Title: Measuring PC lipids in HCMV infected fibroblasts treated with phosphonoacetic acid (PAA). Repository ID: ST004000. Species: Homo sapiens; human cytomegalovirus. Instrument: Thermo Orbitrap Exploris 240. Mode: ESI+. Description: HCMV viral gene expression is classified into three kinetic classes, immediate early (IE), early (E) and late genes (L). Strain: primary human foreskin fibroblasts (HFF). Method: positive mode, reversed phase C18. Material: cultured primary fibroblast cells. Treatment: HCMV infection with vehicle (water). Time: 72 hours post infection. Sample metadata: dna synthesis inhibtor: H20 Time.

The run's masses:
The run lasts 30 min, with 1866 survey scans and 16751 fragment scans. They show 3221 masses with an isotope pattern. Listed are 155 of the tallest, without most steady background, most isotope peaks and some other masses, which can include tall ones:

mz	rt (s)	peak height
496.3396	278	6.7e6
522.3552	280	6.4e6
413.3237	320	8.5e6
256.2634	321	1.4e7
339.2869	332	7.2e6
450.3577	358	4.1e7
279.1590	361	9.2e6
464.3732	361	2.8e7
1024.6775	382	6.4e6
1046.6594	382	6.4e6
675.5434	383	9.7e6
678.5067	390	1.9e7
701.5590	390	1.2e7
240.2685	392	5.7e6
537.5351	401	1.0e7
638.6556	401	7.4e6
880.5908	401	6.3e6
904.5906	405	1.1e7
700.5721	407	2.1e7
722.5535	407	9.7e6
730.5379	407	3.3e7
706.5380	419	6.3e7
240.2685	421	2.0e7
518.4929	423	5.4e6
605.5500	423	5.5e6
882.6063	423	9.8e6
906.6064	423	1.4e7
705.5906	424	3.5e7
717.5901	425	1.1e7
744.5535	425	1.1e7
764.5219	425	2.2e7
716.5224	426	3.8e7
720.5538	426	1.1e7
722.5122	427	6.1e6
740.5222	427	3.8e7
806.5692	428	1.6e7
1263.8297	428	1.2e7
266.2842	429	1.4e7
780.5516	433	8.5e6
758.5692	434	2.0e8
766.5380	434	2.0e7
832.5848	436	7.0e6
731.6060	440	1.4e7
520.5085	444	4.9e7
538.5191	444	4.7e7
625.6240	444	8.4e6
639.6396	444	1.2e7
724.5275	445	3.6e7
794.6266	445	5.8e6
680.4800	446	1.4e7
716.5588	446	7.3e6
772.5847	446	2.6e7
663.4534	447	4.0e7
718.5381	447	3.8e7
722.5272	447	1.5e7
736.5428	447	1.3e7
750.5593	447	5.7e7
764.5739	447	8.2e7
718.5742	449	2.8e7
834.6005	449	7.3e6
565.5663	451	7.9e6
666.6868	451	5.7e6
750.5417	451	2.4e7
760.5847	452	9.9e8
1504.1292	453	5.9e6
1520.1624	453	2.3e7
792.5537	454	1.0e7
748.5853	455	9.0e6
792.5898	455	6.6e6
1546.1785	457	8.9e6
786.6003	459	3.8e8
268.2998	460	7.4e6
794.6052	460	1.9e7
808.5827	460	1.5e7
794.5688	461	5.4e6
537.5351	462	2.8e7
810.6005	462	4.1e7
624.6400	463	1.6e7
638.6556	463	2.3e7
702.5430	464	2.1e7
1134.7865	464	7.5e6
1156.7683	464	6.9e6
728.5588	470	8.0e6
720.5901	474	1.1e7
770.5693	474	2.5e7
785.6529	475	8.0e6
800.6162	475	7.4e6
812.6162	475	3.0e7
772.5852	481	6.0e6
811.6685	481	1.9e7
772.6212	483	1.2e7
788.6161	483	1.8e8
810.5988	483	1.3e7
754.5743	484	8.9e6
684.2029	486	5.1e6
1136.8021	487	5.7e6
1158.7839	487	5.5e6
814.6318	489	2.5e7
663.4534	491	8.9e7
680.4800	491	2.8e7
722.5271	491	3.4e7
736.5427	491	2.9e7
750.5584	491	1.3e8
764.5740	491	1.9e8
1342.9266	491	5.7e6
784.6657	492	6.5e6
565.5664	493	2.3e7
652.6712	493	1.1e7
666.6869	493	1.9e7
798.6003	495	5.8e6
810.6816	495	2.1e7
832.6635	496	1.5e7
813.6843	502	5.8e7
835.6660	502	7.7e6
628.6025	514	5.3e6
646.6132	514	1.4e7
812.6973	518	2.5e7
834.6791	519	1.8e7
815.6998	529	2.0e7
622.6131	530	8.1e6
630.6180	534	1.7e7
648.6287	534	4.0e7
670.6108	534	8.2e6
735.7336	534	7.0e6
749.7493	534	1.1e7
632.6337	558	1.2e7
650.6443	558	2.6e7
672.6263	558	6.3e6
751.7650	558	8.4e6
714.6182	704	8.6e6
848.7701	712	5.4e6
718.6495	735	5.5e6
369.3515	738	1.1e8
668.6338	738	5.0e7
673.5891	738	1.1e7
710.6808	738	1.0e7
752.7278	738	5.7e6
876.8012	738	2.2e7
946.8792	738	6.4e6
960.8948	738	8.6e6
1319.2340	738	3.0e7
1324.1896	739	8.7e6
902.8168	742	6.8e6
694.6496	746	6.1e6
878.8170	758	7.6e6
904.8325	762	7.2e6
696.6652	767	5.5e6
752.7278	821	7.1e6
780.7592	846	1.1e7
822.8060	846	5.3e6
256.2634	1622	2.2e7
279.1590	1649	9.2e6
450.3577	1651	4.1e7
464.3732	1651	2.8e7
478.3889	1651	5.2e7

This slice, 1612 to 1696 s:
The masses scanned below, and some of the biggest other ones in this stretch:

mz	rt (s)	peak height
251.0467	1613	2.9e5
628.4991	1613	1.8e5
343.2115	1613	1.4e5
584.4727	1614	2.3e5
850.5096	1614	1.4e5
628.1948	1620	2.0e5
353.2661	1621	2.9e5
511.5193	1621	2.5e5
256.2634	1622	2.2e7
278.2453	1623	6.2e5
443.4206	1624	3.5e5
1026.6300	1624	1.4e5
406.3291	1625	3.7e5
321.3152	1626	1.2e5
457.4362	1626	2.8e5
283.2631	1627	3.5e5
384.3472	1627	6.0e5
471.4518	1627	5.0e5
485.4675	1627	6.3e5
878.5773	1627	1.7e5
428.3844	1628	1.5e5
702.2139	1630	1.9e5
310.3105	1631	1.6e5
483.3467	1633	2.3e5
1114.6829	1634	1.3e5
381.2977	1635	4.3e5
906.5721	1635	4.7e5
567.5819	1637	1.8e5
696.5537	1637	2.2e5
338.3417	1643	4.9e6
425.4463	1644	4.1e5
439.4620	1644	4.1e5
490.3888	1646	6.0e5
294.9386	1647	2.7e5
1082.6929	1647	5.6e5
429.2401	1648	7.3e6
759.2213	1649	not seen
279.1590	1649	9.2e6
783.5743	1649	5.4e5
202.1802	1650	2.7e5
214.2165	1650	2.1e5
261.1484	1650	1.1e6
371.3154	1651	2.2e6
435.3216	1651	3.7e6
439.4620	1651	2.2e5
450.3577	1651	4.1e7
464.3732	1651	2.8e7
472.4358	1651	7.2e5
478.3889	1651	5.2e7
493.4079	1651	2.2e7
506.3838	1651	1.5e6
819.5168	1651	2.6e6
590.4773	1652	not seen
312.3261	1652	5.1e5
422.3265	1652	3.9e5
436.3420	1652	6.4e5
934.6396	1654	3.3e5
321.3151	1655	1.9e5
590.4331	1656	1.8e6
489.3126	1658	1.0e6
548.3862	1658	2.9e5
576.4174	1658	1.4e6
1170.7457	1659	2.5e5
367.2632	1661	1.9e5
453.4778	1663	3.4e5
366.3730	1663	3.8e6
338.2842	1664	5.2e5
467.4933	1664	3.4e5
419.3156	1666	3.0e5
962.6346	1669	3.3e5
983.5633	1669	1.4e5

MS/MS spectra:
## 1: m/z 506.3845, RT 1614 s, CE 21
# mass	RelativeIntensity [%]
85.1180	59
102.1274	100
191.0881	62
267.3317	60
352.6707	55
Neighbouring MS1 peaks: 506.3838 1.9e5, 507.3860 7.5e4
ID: Best ion formula, uncertain: C30H52NO5+. Some main peaks are unassigned, so the spectrum may be mixed.

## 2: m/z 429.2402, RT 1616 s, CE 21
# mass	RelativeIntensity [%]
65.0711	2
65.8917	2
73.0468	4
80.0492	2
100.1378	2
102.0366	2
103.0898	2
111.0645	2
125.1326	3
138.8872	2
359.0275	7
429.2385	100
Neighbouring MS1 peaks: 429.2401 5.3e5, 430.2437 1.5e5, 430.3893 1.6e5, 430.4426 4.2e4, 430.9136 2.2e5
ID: Reads as siloxane background ion. This scan alone may not settle the call.

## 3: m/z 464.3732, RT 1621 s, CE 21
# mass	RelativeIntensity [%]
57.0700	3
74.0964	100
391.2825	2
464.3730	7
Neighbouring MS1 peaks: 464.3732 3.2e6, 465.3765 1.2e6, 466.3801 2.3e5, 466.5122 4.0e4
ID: Best ion formula, uncertain: C28H50NO4+.
Peak formulas, by exact mass:
- 464.3730 precursor
- 74.0964 C4H12N+

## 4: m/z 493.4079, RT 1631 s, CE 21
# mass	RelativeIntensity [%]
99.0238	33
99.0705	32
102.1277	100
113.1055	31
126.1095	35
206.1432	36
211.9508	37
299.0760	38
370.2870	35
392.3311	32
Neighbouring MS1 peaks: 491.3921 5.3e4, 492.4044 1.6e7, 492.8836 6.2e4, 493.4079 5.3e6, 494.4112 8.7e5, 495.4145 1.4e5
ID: Best ion formula, uncertain: C30H54NO4+. The selected precursor is its M+1 isotope peak.

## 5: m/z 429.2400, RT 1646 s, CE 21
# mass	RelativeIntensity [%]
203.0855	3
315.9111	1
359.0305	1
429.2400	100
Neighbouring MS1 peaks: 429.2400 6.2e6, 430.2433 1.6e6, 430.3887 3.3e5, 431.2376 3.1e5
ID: Reads as siloxane background ion. This scan alone may not settle the call.

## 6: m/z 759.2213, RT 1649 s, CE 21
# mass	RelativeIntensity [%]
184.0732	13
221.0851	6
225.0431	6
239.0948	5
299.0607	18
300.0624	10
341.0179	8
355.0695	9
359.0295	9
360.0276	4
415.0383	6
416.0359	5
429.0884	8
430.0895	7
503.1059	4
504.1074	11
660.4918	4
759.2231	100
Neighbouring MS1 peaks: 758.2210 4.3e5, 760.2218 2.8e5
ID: Reads as siloxane background ion. This scan alone may not settle the call.

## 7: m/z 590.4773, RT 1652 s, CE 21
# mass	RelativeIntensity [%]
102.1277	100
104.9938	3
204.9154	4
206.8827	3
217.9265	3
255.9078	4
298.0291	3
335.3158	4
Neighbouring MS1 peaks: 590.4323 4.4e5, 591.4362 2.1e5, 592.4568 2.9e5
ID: Ranked ion formulas (unconfirmed): C36H64NO5+, score 0.53. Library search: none.

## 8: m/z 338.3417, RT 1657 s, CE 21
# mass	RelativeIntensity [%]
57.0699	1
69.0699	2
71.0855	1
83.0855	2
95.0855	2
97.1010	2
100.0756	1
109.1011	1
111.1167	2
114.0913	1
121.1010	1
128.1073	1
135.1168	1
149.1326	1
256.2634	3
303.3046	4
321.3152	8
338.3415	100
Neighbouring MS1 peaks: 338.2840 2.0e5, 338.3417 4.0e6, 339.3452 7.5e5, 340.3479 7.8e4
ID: C22H44NO+; most likely C22H43NO as [M+H]+. No structure assigned.
Peak formulas, by exact mass:
- 338.3415 precursor
- 321.3152 C22H41O+ (loss of NH3)
- 303.3046 C22H39+ (loss of H2O + NH3)
- 256.2634 C16H34NO+ (loss of C6H10)
- 149.1326 C11H17+
- 135.1168 C10H15+
- 128.1073 C7H14NO+
- 121.1010 C9H13+
- 114.0913 C6H12NO+
- 111.1167 C8H15+
- 109.1011 C8H13+
- 100.0756 C5H10NO+
- 97.1010 C7H13+
- 95.0855 C7H11+
- 83.0855 C6H11+
- 71.0855 C5H11+
- 69.0699 C5H9+
- 57.0699 C4H9+

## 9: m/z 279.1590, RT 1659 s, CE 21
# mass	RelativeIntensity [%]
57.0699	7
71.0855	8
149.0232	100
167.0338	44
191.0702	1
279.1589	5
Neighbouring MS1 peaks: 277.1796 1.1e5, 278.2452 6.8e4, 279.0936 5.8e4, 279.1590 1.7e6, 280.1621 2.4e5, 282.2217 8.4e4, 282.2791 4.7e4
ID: [M+H]+ of C16H22O4; best candidate, uncertain: MEHP, CCCCC(CC)COC(=O)c1ccccc1C(=O)O.
Peak formulas, by exact mass:
- 279.1589 precursor
- 167.0338 C8H7O4+
- 149.0232 C8H5O3+
- 71.0855 C5H11+
- 57.0699 C4H9+
Possible structures for C16H22O4 [M+H]+ (probability):
- MEHP, CCCCC(CC)COC(=O)c1ccccc1C(=O)O: 0.67
- Octyl hydrogen phthalate, CCCCCCCCOC(=O)c1ccccc1C(=O)O: 0.04
- something else: 0.29

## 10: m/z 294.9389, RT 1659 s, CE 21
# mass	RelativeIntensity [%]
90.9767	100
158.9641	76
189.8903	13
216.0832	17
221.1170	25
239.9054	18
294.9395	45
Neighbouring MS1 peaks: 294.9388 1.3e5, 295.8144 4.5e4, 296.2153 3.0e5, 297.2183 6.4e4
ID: Reads as salt cluster ion.

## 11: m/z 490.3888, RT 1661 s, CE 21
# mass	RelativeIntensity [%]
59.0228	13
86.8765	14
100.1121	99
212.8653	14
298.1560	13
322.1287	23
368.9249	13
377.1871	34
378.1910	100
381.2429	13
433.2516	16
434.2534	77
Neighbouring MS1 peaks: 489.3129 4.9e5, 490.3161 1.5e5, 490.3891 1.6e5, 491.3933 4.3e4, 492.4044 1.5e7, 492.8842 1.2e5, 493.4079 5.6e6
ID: Best ion formula, uncertain: C30H52NO4+. This scan alone may not settle the call.

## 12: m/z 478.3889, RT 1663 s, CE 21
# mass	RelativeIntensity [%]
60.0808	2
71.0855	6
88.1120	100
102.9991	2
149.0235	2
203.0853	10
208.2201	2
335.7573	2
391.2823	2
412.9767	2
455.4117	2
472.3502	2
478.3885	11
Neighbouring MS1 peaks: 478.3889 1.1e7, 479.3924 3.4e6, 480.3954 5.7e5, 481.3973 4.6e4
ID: Best ion formula, uncertain: C29H52NO4+.
Peak formulas, by exact mass:
- 478.3885 precursor
- 88.1120 C5H14N+
- 71.0855 C5H11+

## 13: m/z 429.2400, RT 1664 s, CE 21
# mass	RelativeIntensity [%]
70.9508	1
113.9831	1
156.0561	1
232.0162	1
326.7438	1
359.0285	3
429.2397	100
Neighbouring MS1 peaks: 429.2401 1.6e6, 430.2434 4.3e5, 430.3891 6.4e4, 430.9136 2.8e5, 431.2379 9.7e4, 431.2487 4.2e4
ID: Reads as siloxane background ion. This scan alone may not settle the call.

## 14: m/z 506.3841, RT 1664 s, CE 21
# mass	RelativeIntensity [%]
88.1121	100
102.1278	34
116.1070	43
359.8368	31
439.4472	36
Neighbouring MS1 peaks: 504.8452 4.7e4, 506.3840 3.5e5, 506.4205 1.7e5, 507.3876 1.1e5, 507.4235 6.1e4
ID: Composition C30H52NO5+; not identified further.
Peak formulas, by exact mass:
- 116.1070 C6H14NO+
- 102.1278 C6H16N+
- 88.1121 C5H14N+

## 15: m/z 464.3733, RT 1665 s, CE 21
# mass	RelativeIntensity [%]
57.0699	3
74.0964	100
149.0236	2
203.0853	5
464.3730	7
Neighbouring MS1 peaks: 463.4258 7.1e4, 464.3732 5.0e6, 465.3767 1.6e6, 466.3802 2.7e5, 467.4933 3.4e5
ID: Best ion formula, uncertain: C28H50NO4+.
Peak formulas, by exact mass:
- 464.3730 precursor
- 74.0964 C4H12N+

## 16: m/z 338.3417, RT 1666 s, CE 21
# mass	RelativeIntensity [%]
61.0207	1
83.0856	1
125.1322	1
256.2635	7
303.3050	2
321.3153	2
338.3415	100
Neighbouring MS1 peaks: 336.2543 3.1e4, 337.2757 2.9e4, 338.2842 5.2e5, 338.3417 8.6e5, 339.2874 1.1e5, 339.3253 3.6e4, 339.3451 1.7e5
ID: Composition C22H44NO+; not identified further.
Peak formulas, by exact mass:
- 338.3415 precursor
- 321.3153 C22H41O+ (loss of NH3)
- 303.3050 C22H39+ (loss of H2O + NH3)
- 256.2635 C16H34NO+ (loss of C6H10)
- 125.1322 C9H17+
- 83.0856 C6H11+

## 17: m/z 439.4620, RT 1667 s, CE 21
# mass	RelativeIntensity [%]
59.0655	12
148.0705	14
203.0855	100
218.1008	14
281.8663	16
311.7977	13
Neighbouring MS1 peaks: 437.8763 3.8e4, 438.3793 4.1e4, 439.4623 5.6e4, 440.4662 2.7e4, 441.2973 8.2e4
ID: Ranked ion formulas (unconfirmed): C28H59N2O+, score 0.12. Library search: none.

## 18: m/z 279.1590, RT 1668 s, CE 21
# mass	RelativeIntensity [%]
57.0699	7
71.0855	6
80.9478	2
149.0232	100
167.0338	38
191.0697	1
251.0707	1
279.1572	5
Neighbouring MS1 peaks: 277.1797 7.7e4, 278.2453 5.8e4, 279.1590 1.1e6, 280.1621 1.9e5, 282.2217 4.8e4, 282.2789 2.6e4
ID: Composition C16H23O4+; not identified further.
Peak formulas, by exact mass:
- 279.1572 precursor
- 167.0338 C8H7O4+
- 149.0232 C8H5O3+
- 71.0855 C5H11+
- 57.0699 C4H9+

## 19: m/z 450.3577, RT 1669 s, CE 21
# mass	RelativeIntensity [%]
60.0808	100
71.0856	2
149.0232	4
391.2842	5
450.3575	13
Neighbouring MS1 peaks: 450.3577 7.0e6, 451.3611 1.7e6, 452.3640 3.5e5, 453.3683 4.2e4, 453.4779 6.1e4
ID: Composition C27H48NO4+; not identified further.
Peak formulas, by exact mass:
- 450.3575 precursor
- 391.2842 C24H39O4+ (loss of C3H9N)
- 149.0232 C8H5O3+
- 60.0808 C3H10N+

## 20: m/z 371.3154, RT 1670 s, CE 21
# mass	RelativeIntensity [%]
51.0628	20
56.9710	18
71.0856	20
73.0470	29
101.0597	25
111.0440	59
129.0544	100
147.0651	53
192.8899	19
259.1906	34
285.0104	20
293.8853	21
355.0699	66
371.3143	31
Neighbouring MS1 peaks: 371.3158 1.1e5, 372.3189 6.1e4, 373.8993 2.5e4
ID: No confident formula. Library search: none.

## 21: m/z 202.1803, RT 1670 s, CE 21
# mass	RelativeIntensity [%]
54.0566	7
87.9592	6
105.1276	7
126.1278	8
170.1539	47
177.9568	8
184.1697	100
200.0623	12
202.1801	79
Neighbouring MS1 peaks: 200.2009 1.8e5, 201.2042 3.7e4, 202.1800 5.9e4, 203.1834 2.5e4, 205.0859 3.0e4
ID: Losses from the precursor: H2O to 184.1697, CH4O to 170.1539. No confident formula. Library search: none.

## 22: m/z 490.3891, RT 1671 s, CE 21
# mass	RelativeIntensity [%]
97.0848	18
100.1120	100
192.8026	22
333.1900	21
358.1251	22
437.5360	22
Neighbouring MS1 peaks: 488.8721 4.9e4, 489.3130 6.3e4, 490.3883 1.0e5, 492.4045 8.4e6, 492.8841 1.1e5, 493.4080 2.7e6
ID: Best ion formula, uncertain: C30H52NO4+.

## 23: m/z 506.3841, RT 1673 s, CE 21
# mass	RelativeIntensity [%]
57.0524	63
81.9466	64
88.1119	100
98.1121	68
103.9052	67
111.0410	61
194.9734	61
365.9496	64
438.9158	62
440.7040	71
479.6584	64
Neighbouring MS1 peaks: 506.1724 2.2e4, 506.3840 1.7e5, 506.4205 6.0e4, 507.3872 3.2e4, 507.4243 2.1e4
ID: Best ion formula, uncertain: C30H52NO5+. This scan alone may not settle the call. Some main peaks are unassigned, so the spectrum may be mixed.

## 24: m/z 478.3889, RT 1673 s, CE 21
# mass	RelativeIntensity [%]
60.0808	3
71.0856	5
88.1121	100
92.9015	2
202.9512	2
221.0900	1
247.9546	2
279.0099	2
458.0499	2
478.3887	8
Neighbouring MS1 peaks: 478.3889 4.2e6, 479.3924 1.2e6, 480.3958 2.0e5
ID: Best ion formula, uncertain: C29H52NO4+.
Peak formulas, by exact mass:
- 478.3887 precursor
- 88.1121 C5H14N+
- 71.0856 C5H11+

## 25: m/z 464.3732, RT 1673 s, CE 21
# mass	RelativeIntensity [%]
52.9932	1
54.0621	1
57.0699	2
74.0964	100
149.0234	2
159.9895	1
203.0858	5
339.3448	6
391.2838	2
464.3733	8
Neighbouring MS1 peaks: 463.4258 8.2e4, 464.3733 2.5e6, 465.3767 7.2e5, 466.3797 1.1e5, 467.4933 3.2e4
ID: Best ion formula, uncertain: C28H50NO4+.
Peak formulas, by exact mass:
- 464.3733 precursor
- 74.0964 C4H12N+

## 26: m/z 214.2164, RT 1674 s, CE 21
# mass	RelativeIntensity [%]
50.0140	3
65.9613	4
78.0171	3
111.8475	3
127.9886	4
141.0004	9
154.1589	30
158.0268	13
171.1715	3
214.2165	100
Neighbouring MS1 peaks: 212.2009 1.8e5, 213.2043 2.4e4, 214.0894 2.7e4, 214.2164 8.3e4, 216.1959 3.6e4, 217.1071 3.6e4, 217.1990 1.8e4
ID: Best ion formula, uncertain: C13H28NO+.

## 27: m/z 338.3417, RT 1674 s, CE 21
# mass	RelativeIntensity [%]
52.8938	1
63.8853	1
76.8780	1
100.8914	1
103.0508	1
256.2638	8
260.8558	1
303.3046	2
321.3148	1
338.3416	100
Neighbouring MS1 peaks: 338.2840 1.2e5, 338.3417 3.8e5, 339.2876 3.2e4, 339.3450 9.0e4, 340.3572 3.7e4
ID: C22H44NO+; most likely C22H43NO as [M+H]+. No structure assigned. This scan alone may not settle the call.
Peak formulas, by exact mass:
- 338.3416 precursor
- 321.3148 C22H41O+ (loss of NH3)
- 303.3046 C22H39+ (loss of H2O + NH3)
- 256.2638 C16H34NO+ (loss of C6H10)

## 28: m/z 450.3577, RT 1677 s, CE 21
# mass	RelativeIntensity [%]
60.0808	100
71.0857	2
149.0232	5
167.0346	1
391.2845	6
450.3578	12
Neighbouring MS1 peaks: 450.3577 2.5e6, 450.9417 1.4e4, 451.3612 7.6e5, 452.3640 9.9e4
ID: Composition C27H48NO4+; not identified further.
Peak formulas, by exact mass:
- 450.3578 precursor
- 391.2845 C24H39O4+ (loss of C3H9N)
- 149.0232 C8H5O3+
- 60.0808 C3H10N+

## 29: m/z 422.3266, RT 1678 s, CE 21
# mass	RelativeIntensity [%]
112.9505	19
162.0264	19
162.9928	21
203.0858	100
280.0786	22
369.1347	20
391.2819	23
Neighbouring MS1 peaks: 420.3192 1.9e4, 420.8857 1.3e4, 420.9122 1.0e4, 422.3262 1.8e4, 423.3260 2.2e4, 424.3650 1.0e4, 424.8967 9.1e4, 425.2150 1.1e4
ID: No confident formula. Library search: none.

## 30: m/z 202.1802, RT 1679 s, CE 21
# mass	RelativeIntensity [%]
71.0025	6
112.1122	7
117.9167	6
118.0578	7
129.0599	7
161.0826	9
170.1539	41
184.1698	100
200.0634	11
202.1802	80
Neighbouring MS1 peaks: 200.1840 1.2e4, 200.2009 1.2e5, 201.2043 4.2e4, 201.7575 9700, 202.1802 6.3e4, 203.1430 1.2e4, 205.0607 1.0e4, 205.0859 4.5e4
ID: C11H24NO2+; most likely C11H23NO2 as [M+H]+. No structure assigned.
Peak formulas, by exact mass:
- 202.1802 precursor
- 184.1698 C11H22NO+ (loss of H2O)
- 170.1539 C10H20NO+ (loss of CH4O)
- 112.1122 C7H14N+ (loss of C4H10O2)
Possible structures for C11H23NO2 [M+H]+ (probability):
- 11-aminoundecanoicacid, NCCCCCCCCCCC(=O)O: 0.11
- something else: 0.89

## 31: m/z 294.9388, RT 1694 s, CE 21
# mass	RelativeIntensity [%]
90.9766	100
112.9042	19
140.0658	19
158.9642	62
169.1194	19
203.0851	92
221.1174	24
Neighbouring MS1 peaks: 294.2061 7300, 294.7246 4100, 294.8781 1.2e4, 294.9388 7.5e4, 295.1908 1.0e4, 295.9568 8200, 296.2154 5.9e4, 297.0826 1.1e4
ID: Reads as salt cluster ion.

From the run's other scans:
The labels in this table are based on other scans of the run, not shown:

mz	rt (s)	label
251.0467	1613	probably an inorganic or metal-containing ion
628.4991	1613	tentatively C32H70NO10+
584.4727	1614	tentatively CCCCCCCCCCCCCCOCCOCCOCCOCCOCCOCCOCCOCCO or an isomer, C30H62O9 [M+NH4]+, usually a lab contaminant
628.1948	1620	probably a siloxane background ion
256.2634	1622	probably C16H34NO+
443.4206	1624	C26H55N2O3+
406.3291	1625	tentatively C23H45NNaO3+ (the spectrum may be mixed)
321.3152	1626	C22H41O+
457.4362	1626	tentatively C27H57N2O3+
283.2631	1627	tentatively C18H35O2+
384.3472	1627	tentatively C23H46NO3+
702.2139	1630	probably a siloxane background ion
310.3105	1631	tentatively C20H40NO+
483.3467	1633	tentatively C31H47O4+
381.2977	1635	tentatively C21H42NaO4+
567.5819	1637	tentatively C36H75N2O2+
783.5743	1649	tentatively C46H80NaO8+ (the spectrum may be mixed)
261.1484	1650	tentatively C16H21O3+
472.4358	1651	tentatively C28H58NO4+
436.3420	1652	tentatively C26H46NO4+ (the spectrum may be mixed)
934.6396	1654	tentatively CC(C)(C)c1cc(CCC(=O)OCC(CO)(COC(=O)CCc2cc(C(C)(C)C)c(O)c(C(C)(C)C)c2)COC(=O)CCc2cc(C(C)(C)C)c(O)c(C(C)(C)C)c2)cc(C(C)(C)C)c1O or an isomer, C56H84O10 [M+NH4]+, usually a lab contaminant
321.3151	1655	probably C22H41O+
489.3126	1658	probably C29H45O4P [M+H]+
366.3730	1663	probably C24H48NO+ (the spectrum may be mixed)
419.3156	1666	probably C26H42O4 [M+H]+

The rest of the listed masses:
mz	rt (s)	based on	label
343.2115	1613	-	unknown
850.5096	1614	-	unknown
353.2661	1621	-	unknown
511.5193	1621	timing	probably [2M+H]+ of the molecule that gives 256.2634 (C16H33NO)
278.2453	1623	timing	probably [M+Na]+ of the molecule that gives 256.2634 (C16H33NO)
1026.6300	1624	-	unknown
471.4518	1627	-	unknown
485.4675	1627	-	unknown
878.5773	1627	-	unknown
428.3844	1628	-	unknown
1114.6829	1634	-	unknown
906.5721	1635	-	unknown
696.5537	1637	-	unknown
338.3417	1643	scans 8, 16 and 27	probably C22H43NO [M+H]+
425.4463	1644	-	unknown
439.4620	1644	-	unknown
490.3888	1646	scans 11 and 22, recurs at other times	tentatively C30H52NO4+ (perhaps background, or a peak's tail)
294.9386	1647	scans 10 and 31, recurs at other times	probably a salt cluster ion (perhaps background, or a peak's tail)
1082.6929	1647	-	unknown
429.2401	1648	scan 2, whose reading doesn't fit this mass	unknown
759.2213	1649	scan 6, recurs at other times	probably a siloxane background ion (not in the survey scan, so doubtful) (perhaps background, or a peak's tail)
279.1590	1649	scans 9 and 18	tentatively MEHP, C16H22O4 [M+H]+, usually a lab contaminant
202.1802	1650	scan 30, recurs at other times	probably C11H23NO2 [M+H]+ (perhaps background, or a peak's tail)
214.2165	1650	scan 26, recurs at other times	tentatively C13H28NO+ (perhaps background, or a peak's tail)
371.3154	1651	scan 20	unknown
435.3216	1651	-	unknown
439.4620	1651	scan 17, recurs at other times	unknown (perhaps background, or a peak's tail)
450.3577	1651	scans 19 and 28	C27H48NO4+
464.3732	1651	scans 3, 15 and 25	tentatively C28H50NO4+
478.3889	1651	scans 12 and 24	tentatively C29H52NO4+
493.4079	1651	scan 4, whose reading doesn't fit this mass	unknown
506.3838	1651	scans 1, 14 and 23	tentatively C30H52NO5+ (the spectrum may be mixed)
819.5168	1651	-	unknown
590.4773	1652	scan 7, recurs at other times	unknown (perhaps background, or a peak's tail)
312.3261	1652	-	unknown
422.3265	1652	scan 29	unknown
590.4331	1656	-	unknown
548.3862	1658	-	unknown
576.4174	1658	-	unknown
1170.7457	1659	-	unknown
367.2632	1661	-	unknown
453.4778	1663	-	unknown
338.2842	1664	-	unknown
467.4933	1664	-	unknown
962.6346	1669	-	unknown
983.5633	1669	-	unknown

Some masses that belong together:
- At 1622 s, 3 masses probably come from one molecule, C16H33NO: 256.2634 [M+H]+, 278.2453 [M+Na]+ and 511.5193 [2M+H]+.